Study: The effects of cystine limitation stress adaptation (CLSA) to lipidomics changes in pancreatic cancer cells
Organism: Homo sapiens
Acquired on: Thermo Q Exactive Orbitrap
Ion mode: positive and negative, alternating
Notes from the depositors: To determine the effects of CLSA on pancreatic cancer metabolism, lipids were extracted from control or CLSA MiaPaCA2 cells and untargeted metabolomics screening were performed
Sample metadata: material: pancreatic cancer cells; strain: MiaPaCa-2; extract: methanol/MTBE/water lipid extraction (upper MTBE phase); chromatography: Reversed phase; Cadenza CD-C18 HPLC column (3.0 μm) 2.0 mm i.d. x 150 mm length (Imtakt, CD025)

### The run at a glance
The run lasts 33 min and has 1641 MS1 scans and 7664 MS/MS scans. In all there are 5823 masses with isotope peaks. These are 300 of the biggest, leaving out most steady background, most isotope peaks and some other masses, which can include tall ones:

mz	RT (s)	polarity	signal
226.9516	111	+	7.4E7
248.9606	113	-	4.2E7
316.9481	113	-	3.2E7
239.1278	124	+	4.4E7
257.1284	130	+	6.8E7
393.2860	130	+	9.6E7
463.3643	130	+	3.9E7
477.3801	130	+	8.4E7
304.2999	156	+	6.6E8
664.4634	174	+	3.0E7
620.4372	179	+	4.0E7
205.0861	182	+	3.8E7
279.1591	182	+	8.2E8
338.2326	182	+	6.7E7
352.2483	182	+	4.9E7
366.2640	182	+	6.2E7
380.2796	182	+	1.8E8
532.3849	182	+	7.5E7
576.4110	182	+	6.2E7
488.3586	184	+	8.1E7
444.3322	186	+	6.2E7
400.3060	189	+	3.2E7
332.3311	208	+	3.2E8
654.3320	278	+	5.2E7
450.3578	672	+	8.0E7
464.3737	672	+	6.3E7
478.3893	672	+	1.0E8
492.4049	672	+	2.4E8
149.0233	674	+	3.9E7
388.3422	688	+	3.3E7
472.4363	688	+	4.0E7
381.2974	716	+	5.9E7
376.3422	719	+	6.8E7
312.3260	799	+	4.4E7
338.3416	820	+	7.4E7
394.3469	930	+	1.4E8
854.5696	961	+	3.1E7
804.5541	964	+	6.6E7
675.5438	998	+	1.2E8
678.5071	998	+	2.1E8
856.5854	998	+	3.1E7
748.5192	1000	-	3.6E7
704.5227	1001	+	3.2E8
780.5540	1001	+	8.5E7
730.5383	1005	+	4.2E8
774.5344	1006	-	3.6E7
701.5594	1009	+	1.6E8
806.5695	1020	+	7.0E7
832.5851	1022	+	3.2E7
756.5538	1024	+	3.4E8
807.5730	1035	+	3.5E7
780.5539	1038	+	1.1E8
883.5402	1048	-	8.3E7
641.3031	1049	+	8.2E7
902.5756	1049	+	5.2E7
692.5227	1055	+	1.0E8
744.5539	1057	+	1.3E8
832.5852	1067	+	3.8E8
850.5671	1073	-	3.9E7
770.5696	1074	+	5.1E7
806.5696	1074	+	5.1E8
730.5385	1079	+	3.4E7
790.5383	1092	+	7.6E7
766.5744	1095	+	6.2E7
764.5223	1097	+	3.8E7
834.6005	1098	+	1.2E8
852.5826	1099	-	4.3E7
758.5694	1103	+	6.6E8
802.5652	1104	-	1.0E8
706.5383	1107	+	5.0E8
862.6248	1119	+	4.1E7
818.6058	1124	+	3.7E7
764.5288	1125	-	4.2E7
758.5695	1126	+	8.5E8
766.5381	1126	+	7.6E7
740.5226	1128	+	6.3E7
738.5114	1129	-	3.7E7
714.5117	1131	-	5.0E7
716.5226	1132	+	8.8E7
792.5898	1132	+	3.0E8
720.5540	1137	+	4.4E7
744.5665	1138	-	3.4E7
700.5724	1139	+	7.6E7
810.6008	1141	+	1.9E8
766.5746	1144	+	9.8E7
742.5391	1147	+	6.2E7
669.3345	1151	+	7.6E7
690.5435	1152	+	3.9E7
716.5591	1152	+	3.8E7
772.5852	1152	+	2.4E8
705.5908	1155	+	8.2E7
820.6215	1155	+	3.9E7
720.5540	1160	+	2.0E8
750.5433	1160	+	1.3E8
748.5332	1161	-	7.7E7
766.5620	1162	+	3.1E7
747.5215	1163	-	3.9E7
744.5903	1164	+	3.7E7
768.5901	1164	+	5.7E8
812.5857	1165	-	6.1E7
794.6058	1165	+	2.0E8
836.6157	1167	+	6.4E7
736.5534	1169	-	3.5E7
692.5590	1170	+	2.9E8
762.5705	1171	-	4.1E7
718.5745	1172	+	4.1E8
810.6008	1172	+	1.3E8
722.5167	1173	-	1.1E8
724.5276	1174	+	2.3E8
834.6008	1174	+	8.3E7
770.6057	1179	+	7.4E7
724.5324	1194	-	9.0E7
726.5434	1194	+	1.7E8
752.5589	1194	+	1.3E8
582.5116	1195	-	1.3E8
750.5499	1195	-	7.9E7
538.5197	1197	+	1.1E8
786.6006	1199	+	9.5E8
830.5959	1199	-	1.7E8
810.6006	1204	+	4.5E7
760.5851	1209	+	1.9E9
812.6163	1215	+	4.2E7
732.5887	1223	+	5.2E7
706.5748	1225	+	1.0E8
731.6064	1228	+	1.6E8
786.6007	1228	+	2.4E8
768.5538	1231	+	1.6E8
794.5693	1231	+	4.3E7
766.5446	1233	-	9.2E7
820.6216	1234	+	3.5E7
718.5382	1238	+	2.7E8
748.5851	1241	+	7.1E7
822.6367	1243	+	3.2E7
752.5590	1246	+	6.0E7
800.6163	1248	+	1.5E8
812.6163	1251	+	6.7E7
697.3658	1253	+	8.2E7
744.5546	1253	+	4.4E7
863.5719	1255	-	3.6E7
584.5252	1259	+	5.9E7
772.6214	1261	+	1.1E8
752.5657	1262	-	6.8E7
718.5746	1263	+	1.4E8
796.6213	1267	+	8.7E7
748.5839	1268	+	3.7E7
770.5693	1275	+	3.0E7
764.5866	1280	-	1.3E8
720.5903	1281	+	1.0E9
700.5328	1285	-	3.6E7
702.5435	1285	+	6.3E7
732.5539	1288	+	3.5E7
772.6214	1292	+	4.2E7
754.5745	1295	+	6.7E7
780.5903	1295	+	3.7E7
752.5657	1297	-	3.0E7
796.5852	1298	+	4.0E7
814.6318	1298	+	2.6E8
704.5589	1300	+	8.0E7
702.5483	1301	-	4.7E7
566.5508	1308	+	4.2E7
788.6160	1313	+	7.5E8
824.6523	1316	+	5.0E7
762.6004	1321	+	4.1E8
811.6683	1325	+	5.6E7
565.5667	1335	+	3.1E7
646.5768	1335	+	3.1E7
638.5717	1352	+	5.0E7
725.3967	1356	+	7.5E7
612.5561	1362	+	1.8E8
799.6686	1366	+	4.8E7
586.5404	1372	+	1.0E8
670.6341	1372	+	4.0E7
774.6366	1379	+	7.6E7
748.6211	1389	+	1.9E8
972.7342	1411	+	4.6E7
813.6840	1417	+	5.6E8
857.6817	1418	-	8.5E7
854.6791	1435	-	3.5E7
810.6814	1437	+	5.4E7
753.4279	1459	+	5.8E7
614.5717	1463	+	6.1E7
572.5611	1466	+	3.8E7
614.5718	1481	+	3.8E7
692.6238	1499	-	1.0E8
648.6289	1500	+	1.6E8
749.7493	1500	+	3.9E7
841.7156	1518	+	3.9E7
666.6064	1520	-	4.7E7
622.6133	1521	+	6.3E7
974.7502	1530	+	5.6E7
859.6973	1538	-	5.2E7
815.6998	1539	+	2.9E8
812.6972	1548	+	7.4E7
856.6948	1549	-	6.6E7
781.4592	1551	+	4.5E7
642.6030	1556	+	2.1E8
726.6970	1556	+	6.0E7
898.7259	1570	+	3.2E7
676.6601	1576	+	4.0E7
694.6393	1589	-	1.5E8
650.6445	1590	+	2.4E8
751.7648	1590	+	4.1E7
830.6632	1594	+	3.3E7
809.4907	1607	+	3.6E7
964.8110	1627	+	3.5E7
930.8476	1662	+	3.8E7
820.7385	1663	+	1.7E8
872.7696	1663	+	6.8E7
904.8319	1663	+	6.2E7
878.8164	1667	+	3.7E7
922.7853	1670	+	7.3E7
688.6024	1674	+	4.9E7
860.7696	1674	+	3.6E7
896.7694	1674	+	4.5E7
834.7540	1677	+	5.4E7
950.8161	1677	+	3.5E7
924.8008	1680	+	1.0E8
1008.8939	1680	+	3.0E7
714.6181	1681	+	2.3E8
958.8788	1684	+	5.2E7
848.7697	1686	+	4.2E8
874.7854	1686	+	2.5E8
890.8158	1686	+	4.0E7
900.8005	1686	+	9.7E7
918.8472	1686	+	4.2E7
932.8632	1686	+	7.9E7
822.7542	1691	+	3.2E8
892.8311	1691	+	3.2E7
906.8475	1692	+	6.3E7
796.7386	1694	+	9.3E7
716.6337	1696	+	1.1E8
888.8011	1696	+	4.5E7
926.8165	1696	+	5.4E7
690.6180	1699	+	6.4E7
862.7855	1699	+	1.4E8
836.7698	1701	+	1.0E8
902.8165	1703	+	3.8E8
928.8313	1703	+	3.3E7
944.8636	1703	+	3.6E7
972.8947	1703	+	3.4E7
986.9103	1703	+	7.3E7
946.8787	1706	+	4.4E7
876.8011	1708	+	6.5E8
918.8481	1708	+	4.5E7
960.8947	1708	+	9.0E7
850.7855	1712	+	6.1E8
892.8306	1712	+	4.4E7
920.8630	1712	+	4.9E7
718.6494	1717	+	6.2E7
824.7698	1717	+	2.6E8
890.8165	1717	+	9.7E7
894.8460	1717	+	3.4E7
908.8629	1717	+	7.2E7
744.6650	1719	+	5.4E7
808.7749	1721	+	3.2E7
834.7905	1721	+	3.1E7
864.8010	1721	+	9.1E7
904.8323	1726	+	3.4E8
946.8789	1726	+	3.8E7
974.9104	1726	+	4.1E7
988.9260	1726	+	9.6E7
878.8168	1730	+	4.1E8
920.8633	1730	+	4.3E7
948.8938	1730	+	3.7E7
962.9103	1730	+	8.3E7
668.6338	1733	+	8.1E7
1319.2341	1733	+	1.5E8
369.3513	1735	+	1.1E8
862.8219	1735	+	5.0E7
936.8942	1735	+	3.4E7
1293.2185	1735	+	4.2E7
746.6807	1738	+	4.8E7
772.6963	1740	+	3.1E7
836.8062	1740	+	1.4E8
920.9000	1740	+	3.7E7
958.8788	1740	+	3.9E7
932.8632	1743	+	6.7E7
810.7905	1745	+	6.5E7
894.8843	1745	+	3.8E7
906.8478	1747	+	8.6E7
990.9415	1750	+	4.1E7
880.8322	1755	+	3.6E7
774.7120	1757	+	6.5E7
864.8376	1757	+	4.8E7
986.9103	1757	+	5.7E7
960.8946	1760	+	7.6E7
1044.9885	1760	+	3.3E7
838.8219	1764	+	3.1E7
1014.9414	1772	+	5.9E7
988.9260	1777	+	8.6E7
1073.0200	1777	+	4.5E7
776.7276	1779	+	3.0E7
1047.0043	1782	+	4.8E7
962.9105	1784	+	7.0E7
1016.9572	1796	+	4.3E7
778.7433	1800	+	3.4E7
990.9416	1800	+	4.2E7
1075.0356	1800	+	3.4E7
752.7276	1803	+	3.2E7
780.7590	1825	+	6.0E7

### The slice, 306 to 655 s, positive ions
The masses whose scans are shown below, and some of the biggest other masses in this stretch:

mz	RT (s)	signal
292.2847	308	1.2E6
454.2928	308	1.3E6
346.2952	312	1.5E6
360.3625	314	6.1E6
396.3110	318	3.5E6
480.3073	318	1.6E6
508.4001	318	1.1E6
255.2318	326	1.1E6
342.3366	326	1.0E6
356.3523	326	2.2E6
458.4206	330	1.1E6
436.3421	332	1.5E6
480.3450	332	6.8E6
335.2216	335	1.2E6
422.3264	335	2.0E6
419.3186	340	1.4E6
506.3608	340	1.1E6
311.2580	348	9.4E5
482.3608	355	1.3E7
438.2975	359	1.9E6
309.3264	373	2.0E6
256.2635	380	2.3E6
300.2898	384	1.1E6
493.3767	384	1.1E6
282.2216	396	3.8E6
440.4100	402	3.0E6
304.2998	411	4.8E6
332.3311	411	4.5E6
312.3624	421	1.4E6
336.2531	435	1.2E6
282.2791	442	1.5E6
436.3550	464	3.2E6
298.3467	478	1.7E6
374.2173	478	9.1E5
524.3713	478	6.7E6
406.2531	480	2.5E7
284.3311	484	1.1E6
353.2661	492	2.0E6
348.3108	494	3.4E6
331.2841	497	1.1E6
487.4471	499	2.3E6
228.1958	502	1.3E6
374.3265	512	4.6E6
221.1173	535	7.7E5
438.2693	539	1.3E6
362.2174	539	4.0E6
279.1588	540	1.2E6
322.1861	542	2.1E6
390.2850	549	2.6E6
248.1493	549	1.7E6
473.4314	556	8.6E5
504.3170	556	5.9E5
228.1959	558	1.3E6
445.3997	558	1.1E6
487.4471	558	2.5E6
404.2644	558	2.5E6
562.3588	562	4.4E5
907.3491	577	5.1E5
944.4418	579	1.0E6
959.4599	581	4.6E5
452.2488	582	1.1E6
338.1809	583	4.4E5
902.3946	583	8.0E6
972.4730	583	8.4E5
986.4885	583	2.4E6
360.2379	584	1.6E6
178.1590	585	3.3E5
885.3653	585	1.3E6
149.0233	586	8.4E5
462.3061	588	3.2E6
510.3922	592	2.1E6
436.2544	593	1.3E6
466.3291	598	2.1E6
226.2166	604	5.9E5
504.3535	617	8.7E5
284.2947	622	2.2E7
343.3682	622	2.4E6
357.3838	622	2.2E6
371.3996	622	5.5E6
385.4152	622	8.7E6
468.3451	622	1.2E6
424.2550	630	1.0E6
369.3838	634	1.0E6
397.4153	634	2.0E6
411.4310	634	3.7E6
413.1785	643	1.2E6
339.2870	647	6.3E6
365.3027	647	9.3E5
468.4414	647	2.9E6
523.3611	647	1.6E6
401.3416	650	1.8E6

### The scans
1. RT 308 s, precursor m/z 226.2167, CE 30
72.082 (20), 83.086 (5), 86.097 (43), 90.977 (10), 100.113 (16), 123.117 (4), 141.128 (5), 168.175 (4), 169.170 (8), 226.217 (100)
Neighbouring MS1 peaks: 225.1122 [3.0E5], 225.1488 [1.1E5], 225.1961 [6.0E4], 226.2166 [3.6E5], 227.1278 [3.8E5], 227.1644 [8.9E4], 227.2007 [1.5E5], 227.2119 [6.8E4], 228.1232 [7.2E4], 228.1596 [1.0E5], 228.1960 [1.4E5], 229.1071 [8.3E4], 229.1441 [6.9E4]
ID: C14H28NO+; most likely C14H27NO as [M+H]+. No structure assigned.
Peak assignments:
- 72.082 C4H10N+ (C10H18O lost)
- 83.086 C6H11+ (C8H17NO lost)
- 86.097 C5H12N+ (C9H16O lost)
- 100.113 C6H14N+ (C8H14O lost)
- 123.117 C9H15+ (C5H13NO lost)
- 141.128 C9H17O+ (C5H11N lost)
- 168.175 C11H22N+ (C3H6O lost)
- 226.217 C14H28NO+ precursor

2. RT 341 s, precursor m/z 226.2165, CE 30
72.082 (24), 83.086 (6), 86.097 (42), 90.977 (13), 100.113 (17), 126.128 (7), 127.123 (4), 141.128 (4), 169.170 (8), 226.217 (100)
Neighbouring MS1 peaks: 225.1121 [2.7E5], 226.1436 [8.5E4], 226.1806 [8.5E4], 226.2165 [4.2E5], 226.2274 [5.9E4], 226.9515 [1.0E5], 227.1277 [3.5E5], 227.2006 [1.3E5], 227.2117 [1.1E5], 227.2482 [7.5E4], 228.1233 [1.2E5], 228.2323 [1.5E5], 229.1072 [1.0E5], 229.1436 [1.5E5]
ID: C14H28NO+; most likely C14H27NO as [M+H]+. No structure assigned.
Peak assignments:
- 72.082 C4H10N+ (C10H18O lost)
- 83.086 C6H11+ (C8H17NO lost)
- 86.097 C5H12N+ (C9H16O lost)
- 100.113 C6H14N+ (C8H14O lost)
- 126.128 C8H16N+ (C6H12O lost)
- 141.128 C9H17O+ (C5H11N lost)
- 226.217 C14H28NO+ precursor

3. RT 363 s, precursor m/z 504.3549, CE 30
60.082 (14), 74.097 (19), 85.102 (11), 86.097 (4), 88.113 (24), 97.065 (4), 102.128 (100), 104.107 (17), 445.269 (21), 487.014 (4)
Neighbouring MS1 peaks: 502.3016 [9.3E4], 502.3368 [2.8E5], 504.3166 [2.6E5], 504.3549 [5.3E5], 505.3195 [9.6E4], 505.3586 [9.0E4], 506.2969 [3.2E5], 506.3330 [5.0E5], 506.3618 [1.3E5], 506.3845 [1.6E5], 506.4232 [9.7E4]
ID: By mass alone: 104.107 C5H14NO+, 102.128 C6H16N+, 88.113 C5H14N+, 85.102 C6H13+, 74.097 C4H12N+. Commonly read as 104.107 (choline), though other structures fit. Formula candidates: C26H50NO8+ 0.32. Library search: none.

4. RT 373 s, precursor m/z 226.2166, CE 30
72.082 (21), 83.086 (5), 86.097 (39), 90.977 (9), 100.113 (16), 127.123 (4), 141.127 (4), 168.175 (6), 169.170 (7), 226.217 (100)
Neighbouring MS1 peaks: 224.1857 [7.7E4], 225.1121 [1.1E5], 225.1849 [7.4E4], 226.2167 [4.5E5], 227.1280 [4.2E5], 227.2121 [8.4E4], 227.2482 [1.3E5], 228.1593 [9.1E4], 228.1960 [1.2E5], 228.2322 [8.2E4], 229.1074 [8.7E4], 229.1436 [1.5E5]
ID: C14H28NO+; most likely C14H27NO as [M+H]+. No structure assigned.
Peak assignments:
- 72.082 C4H10N+ (C10H18O lost)
- 83.086 C6H11+ (C8H17NO lost)
- 86.097 C5H12N+ (C9H16O lost)
- 100.113 C6H14N+ (C8H14O lost)
- 141.127 C9H17O+ (C5H11N lost)
- 168.175 C11H22N+ (C3H6O lost)
- 226.217 C14H28NO+ precursor

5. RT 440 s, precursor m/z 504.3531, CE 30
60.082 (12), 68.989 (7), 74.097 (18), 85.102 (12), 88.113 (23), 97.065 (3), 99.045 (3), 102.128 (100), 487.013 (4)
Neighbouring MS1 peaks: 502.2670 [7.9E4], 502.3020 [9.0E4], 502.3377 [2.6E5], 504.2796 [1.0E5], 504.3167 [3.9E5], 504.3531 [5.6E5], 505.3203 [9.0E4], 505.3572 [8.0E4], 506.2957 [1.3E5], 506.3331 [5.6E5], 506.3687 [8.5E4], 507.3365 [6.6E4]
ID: Formula candidates: C26H50NO8+ 0.86. Assuming C26H50NO8+: assigned product ions: 102.128 C6H16N+, 88.113 C5H14N+, 85.102 C6H13+, 74.097 C4H12N+, 60.082 C3H10N+. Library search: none.

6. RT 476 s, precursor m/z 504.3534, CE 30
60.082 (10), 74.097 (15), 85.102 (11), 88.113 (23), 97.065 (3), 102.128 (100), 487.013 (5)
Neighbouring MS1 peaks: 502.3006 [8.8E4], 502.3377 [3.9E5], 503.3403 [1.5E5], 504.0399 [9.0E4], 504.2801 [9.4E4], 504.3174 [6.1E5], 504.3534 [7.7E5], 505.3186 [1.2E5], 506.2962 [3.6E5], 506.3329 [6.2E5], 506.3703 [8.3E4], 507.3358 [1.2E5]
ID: Formula candidates: C26H50NO8+ 0.78. Assuming C26H50NO8+: fragments: 102.128 C6H16N+, 88.113 C5H14N+, 85.102 C6H13+, 74.097 C4H12N+, 60.082 C3H10N+. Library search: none. The spectrum may be mixed.

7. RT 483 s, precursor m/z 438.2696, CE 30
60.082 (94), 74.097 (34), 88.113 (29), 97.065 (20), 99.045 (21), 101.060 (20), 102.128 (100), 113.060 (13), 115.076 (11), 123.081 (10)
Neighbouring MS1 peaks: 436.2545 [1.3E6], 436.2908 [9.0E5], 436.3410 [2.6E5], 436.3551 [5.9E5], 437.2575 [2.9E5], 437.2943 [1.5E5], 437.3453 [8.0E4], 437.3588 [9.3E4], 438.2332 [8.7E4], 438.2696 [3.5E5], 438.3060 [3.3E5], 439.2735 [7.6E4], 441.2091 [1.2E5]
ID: Formula candidates: C20H40NO9+ 0.87. Assuming C20H40NO9+: assigned ions: 123.081 C8H11O+, 115.076 C6H11O2+, 113.060 C6H9O2+, 101.060 C5H9O2+, 99.045 C5H7O2+, 97.065 C6H9O+. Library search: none. The spectrum may be mixed.

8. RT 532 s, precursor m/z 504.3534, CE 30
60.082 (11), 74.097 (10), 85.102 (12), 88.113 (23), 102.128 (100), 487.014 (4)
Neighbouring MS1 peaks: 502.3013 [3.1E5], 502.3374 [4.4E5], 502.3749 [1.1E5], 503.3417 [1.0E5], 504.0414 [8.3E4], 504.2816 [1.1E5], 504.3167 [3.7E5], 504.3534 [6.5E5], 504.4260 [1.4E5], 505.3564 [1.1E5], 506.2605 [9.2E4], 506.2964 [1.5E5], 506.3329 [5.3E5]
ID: Formula candidates: C26H50NO8+ 0.88. Assuming C26H50NO8+: fragment formulas: 102.128 C6H16N+, 88.113 C5H14N+, 85.102 C6H13+, 74.097 C4H12N+, 60.082 C3H10N+. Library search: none. The spectrum may be mixed.

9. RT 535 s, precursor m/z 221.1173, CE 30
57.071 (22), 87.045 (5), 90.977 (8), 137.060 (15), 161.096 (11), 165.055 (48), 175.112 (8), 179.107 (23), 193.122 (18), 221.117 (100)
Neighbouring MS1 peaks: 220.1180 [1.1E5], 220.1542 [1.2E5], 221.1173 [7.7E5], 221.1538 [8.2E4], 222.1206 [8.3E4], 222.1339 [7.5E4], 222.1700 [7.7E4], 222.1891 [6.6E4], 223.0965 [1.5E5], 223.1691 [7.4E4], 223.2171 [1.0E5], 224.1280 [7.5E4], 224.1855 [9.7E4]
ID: C13H17O3+; most likely C13H16O3 as [M+H]+. No structure assigned.
Peak assignments:
- 57.071 C4H9+ (C9H8O3 lost)
- 87.045 C4H7O2+ (C9H10O lost)
- 137.060 C8H9O2+ (C5H8O lost)
- 161.096 C11H13O+ (C2H4O2 lost)
- 165.055 C9H9O3+ (C4H8 lost)
- 175.112 C12H15O+ (CH2O2 lost)
- 179.107 C11H15O2+ (C2H2O lost)
- 193.122 C12H17O2+ (CO lost)
- 221.117 C13H17O3+ precursor

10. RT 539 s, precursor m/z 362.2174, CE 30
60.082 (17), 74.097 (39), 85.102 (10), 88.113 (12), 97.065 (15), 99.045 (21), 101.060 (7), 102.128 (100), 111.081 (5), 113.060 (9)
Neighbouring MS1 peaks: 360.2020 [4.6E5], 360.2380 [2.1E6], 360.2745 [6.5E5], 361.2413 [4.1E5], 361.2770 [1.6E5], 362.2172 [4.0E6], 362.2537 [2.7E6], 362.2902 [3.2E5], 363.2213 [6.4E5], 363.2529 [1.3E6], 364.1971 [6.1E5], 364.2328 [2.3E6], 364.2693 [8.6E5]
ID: Best ion formula, uncertain: C17H32NO7+.
Peak assignments:
- 85.102 C6H13+
- 97.065 C6H9O+
- 99.045 C5H7O2+
- 101.060 C5H9O2+
- 111.081 C7H11O+
- 113.060 C6H9O2+

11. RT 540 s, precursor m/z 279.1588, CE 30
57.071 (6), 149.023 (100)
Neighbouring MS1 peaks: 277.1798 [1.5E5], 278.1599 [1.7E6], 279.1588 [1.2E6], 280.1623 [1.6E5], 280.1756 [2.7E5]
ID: C16H23O4+; most likely C16H22O4 as [M+H]+. No structure assigned. Likely class: Benzene and substituted derivatives.
Peak assignments:
- 57.071 C4H9+
- 149.023 C8H5O3+ (C8H18O lost)

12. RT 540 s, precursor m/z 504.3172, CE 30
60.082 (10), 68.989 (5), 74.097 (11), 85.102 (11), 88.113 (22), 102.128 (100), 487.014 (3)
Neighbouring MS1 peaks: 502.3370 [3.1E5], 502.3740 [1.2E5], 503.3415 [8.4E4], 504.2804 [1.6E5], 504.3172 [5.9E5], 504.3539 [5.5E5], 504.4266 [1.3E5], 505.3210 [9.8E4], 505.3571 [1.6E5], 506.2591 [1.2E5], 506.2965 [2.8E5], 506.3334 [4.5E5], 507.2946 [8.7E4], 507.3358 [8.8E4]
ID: By mass alone: 102.128 C6H16N+, 88.113 C5H14N+, 85.102 C6H13+, 74.097 C4H12N+, 60.082 C3H10N+. Formula candidates: C25H46NO9+ 0.88. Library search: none. The spectrum may be mixed.

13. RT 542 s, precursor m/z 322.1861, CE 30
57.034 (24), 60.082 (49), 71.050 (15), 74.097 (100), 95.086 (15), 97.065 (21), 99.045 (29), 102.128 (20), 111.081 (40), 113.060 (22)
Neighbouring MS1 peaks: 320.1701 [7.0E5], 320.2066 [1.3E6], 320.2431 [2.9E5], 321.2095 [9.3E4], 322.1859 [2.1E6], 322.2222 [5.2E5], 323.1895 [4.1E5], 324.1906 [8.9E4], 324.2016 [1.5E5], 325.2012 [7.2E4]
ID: Best ion formula, uncertain: C14H28NO7+.
Peak assignments:
- 57.034 C3H5O+
- 71.050 C4H7O+
- 95.086 C7H11+
- 97.065 C6H9O+
- 99.045 C5H7O2+
- 111.081 C7H11O+
- 113.060 C6H9O2+

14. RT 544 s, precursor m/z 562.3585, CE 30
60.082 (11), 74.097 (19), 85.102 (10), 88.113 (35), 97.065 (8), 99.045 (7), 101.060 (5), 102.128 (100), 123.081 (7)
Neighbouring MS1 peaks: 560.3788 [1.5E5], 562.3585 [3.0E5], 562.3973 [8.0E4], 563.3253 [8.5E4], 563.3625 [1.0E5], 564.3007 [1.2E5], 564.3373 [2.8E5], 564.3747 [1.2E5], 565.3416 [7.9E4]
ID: Formula candidates: C28H52NO10+ 0.79. Assuming C28H52NO10+: fragment formulas: 123.081 C8H11O+, 101.060 C5H9O2+, 99.045 C5H7O2+, 97.065 C6H9O+, 85.102 C6H13+. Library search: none.

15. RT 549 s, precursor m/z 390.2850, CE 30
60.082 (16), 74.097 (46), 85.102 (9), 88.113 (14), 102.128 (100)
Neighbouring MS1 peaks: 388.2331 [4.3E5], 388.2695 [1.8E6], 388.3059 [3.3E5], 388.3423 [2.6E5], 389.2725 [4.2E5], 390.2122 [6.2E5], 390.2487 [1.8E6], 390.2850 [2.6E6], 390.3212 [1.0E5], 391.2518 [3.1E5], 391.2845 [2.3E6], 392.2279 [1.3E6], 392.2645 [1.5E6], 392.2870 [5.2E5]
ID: By mass alone: 102.128 C6H16N+, 88.113 C5H14N+, 85.102 C6H13+, 74.097 C4H12N+, 60.082 C3H10N+. No confident formula. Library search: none.

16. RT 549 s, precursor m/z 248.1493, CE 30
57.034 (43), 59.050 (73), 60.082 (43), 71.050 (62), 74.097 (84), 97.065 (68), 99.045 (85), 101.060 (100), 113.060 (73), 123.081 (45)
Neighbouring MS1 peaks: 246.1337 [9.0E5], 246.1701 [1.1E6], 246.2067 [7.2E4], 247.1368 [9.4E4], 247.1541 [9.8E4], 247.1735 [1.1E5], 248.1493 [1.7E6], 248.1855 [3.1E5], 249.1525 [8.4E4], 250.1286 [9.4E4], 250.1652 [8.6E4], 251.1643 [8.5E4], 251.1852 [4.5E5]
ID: Best ion formula, uncertain: C11H22NO5+.
Peak assignments:
- 57.034 C3H5O+ (C8H17NO4 lost)
- 59.050 C3H7O+ (C8H15NO4 lost)
- 71.050 C4H7O+ (C7H15NO4 lost)
- 97.065 C6H9O+ (C5H13NO4 lost)
- 99.045 C5H7O2+ (C6H15NO3 lost)
- 101.060 C5H9O2+ (C6H13NO3 lost)
- 113.060 C6H9O2+ (C5H13NO3 lost)
- 123.081 C8H11O+

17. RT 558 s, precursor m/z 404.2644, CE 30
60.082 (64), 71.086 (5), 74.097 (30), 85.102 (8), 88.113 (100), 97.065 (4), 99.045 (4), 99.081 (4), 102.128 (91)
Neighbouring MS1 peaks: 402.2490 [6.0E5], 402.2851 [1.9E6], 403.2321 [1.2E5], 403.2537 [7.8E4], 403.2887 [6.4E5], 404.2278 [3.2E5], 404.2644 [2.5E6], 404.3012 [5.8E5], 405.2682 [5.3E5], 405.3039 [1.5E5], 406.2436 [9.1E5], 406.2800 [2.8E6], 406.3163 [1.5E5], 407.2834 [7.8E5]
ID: Precursor ion composition C20H38NO7+; no structure assigned.
Peak assignments:
- 71.086 C5H11+
- 85.102 C6H13+
- 97.065 C6H9O+
- 99.045 C5H7O2+
- 99.081 C6H11O+

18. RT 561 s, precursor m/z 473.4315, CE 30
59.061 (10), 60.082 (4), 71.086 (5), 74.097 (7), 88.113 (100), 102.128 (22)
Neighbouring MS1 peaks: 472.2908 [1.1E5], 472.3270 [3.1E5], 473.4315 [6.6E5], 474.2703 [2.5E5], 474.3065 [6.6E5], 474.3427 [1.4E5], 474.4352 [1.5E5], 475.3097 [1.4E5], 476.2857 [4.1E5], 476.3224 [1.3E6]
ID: The ion is best explained as C27H57N2O4+.
Peak assignments:
- 59.061 C2H7N2+
- 60.082 C3H10N+
- 71.086 C5H11+
- 74.097 C4H12N+
- 88.113 C5H14N+
- 102.128 C6H16N+

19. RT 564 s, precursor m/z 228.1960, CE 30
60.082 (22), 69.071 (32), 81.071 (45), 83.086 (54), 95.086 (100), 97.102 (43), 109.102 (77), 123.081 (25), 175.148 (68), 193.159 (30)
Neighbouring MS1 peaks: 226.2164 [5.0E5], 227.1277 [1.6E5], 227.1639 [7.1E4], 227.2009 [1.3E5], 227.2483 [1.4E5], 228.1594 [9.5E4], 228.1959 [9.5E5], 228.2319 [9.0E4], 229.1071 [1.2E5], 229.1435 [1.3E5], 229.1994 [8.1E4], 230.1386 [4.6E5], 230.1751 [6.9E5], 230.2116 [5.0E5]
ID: Composition C13H26NO2+; not identified further. Likely class: Fatty Acyls.
Peak assignments:
- 60.082 C3H10N+ (C10H16O2 lost)
- 69.071 C5H9+ (C8H17NO2 lost)
- 81.071 C6H9+ (C7H17NO2 lost)
- 83.086 C6H11+ (C7H15NO2 lost)
- 95.086 C7H11+ (C6H15NO2 lost)
- 97.102 C7H13+ (C6H13NO2 lost)
- 109.102 C8H13+ (C5H13NO2 lost)
- 123.081 C8H11O+
- 175.148 C13H19+ (2 H2O + NH3 lost)
- 193.159 C13H21O+ (H2O + NH3 lost)

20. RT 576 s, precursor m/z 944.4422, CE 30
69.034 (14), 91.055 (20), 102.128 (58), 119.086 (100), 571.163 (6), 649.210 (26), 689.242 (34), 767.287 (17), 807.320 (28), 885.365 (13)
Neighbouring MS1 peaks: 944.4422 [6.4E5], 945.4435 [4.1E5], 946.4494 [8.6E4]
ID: By mass alone: 119.086 C9H11+, 102.128 C6H16N+, 91.055 C7H7+, 69.034 C4H5O+. Commonly read as 91.055 (benzyl or tropylium), though other structures fit. No confident formula. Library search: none.

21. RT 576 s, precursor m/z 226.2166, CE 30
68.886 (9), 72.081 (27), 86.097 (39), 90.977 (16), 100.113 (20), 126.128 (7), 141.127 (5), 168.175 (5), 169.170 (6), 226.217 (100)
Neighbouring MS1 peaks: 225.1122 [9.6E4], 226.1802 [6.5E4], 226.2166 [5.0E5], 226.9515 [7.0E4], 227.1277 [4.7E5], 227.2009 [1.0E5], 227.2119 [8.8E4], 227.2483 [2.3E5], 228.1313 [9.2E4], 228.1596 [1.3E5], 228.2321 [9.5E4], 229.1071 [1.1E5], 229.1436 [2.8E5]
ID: C14H28NO+; most likely C14H27NO as [M+H]+. No structure assigned.
Peak assignments:
- 72.081 C4H10N+ (C10H18O lost)
- 86.097 C5H12N+ (C9H16O lost)
- 100.113 C6H14N+ (C8H14O lost)
- 126.128 C8H16N+ (C6H12O lost)
- 141.127 C9H17O+ (C5H11N lost)
- 168.175 C11H22N+ (C3H6O lost)
- 226.217 C14H28NO+ precursor

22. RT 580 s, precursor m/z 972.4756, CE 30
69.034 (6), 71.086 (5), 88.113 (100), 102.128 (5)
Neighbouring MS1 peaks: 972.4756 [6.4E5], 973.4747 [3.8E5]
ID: By mass alone: 88.113 C5H14N+, 69.034 C4H5O+. No confident formula. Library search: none.

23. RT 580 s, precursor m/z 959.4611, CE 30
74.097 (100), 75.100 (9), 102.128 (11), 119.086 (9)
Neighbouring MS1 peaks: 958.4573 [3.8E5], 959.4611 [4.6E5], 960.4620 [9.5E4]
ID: By mass alone: 119.086 C9H11+, 102.128 C6H16N+, 74.097 C4H12N+. No confident formula. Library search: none.

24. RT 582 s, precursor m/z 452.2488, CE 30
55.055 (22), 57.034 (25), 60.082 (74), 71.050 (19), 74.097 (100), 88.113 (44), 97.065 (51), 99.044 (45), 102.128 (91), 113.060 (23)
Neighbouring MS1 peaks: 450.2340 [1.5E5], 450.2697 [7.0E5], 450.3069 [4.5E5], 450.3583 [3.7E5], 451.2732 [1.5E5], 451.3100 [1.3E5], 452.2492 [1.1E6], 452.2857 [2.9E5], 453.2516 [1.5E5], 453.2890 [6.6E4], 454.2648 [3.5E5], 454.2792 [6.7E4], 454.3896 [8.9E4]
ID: Formula candidates: C20H38NO10+ 0.85. Assuming C20H38NO10+: assigned ions: 113.060 C6H9O2+, 99.044 C5H7O2+, 97.065 C6H9O+, 71.050 C4H7O+, 57.034 C3H5O+, 55.055 C4H7+. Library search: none.

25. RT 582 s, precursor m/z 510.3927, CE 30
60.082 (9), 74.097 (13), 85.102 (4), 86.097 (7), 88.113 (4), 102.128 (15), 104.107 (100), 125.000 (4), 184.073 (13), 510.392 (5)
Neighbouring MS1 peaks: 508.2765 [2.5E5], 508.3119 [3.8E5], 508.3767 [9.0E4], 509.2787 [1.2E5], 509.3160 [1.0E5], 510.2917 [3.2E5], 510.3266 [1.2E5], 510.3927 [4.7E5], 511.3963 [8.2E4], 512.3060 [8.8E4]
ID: C26H57NO6P+; most likely C26H56NO6P as [M+H]+. No structure assigned.
Peak assignments:
- 60.082 C3H10N+
- 74.097 C4H12N+
- 86.097 C5H12N+
- 102.128 C6H16N+
- 104.107 C5H14NO+
- 184.073 C5H15NO4P+
- 510.392 C26H57NO6P+ precursor

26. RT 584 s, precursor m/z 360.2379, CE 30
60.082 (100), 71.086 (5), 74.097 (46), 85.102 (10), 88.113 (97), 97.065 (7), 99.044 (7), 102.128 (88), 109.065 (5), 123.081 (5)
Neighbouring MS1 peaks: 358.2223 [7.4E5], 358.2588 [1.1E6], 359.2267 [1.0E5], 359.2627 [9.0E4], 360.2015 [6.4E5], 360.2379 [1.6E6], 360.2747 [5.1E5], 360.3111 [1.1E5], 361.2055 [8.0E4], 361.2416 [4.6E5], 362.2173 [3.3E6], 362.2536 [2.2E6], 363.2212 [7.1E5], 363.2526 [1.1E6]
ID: Best ion formula, uncertain: C18H34NO6+. The call may need more than this one scan.
Peak assignments:
- 60.082 C3H10N+
- 71.086 C5H11+
- 74.097 C4H12N+
- 85.102 C6H13+
- 88.113 C5H14N+
- 97.065 C6H9O+
- 99.044 C5H7O2+
- 102.128 C6H16N+
- 109.065 C7H9O+
- 123.081 C8H11O+

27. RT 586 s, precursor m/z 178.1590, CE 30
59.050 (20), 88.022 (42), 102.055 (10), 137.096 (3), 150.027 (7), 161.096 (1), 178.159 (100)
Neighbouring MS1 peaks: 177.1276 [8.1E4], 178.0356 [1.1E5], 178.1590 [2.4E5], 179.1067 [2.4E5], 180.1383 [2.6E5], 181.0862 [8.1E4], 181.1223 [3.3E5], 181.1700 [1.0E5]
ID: Best ion formula, uncertain: C12H20N+. The call may need more than this one scan.

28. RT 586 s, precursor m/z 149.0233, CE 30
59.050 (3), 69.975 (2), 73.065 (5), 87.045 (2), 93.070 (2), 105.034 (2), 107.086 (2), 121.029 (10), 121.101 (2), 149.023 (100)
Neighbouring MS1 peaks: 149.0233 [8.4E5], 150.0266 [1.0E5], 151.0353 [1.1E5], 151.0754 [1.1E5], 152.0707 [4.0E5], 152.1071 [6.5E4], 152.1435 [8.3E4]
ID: Composition C8H5O3+; not identified further. A better scan would help confirm this.

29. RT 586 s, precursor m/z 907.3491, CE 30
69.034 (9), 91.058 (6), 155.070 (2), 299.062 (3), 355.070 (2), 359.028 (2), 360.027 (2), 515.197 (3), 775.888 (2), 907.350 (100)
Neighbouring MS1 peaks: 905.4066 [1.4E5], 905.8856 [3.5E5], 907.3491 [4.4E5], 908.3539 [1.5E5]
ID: By mass alone: 155.070 C8H11O3+, 69.034 C4H5O+. No confident formula. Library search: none.

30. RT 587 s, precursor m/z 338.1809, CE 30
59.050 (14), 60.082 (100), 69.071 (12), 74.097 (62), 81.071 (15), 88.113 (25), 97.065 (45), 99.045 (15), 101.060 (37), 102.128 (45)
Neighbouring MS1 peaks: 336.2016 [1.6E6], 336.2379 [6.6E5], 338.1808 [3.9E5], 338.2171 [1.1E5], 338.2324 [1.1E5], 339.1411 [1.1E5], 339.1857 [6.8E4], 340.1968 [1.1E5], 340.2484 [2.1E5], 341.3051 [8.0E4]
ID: Best ion formula, uncertain: C14H28NO8+.
Peak assignments:
- 59.050 C3H7O+
- 69.071 C5H9+
- 81.071 C6H9+
- 97.065 C6H9O+
- 99.045 C5H7O2+
- 101.060 C5H9O2+

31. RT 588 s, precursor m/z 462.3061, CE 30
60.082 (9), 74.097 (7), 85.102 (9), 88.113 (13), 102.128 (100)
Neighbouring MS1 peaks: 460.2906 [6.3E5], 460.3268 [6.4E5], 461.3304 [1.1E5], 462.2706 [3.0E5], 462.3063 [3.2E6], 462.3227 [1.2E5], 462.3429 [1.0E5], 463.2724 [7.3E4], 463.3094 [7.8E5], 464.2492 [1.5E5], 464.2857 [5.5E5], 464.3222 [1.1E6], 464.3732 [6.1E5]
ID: By mass alone: 102.128 C6H16N+, 88.113 C5H14N+, 85.102 C6H13+, 74.097 C4H12N+, 60.082 C3H10N+. Formula candidates: C23H44NO8+ 0.89. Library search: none.

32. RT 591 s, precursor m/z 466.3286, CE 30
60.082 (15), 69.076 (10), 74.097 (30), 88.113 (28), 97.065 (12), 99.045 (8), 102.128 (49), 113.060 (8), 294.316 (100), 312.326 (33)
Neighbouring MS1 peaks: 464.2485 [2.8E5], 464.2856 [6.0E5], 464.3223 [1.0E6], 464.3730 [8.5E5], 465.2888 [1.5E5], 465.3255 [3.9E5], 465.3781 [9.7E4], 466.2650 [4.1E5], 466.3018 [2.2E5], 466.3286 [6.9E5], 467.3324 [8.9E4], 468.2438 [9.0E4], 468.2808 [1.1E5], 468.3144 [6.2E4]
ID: Likely the lipid LPE O-18:1 (C23H48NO6P, [M+H]+).
Peak assignments:
- 60.082 C3H10N+
- 74.097 C4H12N+
- 88.113 C5H14N+
- 97.065 C6H9O+
- 99.045 C5H7O2+
- 102.128 C6H16N+
- 113.060 C6H9O2+
- 294.316 C20H40N+ (C3H9O6P lost)
- 312.326 C20H42NO+ (C3H7O5P lost)

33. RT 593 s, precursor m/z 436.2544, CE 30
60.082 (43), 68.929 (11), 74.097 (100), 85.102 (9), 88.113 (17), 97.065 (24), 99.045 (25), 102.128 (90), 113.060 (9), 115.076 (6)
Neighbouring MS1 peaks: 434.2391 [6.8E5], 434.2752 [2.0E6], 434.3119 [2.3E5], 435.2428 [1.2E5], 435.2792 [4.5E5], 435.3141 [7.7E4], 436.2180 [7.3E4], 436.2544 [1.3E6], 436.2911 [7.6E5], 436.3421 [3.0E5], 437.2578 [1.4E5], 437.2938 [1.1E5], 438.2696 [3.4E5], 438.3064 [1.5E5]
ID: Best ion formula, uncertain: C20H38NO9+. The call may need more than this one scan.
Peak assignments:
- 85.102 C6H13+
- 97.065 C6H9O+
- 99.045 C5H7O2+
- 113.060 C6H9O2+
- 115.076 C6H11O2+

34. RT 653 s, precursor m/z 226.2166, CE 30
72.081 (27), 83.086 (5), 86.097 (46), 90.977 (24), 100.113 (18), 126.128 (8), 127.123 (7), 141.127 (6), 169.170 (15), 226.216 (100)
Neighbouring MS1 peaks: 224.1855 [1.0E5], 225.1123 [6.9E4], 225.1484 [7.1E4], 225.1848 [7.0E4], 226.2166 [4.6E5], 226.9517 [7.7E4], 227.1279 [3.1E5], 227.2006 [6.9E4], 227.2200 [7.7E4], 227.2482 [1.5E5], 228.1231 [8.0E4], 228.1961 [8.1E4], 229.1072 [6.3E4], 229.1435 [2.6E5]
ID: C14H28NO+; most likely C14H27NO as [M+H]+. No structure assigned.
Peak assignments:
- 72.081 C4H10N+ (C10H18O lost)
- 83.086 C6H11+ (C8H17NO lost)
- 86.097 C5H12N+ (C9H16O lost)
- 100.113 C6H14N+ (C8H14O lost)
- 126.128 C8H16N+ (C6H12O lost)
- 141.127 C9H17O+ (C5H11N lost)
- 226.216 C14H28NO+ precursor

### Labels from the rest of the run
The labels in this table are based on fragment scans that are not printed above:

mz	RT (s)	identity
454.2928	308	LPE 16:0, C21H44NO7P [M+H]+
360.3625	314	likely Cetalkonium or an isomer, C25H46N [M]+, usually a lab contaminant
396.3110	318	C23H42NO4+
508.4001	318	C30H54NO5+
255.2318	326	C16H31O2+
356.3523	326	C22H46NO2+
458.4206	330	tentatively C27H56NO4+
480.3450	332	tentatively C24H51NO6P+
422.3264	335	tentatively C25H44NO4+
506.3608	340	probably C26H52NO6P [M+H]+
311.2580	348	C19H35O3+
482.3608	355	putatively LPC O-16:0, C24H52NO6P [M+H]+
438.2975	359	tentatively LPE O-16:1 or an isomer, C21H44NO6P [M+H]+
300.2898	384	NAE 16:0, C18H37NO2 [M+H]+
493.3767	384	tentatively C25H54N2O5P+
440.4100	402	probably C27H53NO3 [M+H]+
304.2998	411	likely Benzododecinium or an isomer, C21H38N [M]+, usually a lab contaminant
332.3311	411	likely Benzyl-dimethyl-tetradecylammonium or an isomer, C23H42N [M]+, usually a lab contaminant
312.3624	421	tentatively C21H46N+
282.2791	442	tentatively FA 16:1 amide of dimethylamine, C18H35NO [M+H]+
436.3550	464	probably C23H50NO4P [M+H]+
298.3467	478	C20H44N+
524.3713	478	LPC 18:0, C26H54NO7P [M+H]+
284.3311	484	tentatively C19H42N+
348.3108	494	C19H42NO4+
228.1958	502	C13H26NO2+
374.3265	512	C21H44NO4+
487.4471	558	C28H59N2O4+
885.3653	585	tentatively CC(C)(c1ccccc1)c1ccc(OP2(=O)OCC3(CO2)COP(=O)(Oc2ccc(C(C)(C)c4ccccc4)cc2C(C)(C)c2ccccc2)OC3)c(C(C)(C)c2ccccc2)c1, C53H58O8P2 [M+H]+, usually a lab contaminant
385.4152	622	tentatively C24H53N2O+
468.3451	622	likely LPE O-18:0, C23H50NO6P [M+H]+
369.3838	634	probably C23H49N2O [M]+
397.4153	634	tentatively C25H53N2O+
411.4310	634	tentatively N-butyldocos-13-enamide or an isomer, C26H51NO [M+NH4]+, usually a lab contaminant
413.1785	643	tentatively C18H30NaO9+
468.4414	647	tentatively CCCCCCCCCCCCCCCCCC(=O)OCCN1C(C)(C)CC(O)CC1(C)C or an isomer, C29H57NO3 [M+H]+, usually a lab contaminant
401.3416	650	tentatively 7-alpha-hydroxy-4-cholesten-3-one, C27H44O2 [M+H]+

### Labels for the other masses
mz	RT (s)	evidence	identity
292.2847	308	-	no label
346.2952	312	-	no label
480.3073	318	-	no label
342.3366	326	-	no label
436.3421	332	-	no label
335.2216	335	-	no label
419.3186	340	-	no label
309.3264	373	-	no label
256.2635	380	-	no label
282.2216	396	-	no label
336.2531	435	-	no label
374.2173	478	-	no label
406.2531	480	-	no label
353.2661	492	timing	probably [M+Na]+ of the molecule that gives 348.3108 (C19H38O4)
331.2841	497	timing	probably [M+H]+ of the molecule that gives 348.3108 (C19H38O4)
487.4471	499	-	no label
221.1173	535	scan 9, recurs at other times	probably C13H16O3 [M+H]+ (perhaps background, or a peak's tail)
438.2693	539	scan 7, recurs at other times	no label (perhaps background, or a peak's tail)
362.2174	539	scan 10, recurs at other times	tentatively C17H32NO7+ (perhaps background, or a peak's tail)
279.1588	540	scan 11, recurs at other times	probably C16H22O4 [M+H]+ (perhaps background, or a peak's tail)
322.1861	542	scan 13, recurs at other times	tentatively C14H28NO7+ (perhaps background, or a peak's tail)
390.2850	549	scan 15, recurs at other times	no label (perhaps background, or a peak's tail)
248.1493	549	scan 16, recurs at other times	tentatively C11H22NO5+ (perhaps background, or a peak's tail)
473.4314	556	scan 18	C27H57N2O4+
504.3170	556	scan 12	no label
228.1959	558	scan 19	C13H26NO2+
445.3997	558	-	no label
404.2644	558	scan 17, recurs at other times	C20H38NO7+ (perhaps background, or a peak's tail)
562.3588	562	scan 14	no label
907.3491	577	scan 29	no label
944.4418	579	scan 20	no label
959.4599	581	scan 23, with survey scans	probably an isotope peak of 958.4566
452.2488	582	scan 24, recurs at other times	no label (perhaps background, or a peak's tail)
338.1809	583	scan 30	tentatively C14H28NO8+
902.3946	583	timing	probably [M+NH4]+ of the molecule that gives 885.3653 (C53H58O8P2), usually a lab contaminant
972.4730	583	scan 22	no label
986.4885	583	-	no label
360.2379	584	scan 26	tentatively C18H34NO6+
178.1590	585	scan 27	tentatively C12H20N+
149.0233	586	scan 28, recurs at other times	probably C8H5O3+ (perhaps background, or a peak's tail)
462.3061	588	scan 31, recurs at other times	no label (perhaps background, or a peak's tail)
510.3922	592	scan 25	probably C26H56NO6P [M+H]+
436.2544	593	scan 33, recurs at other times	tentatively C20H38NO9+ (perhaps background, or a peak's tail)
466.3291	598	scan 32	likely LPE O-18:1, C23H48NO6P [M+H]+
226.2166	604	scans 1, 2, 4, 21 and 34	probably C14H27NO [M+H]+
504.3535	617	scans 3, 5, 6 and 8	no label
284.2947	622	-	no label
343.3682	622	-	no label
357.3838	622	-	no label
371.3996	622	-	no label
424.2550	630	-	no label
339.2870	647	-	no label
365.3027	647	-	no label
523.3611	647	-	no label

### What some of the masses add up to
- At 494 s, 3 masses probably come from one molecule, C19H38O4: 348.3108 [M+NH4]+, 331.2841 [M+H]+ and 353.2661 [M+Na]+.
- At 585 s, 2 masses probably come from one molecule, tentatively CC(C)(c1ccccc1)c1ccc(OP2(=O)OCC3(CO2)COP(=O)(Oc2ccc(C(C)(C)c4ccccc4)cc2C(C)(C)c2ccccc2)OC3)c(C(C)(C)c2ccccc2)c1 (C53H58O8P2), usually a lab contaminant: 885.3653 [M+H]+ and 902.3946 [M+NH4]+.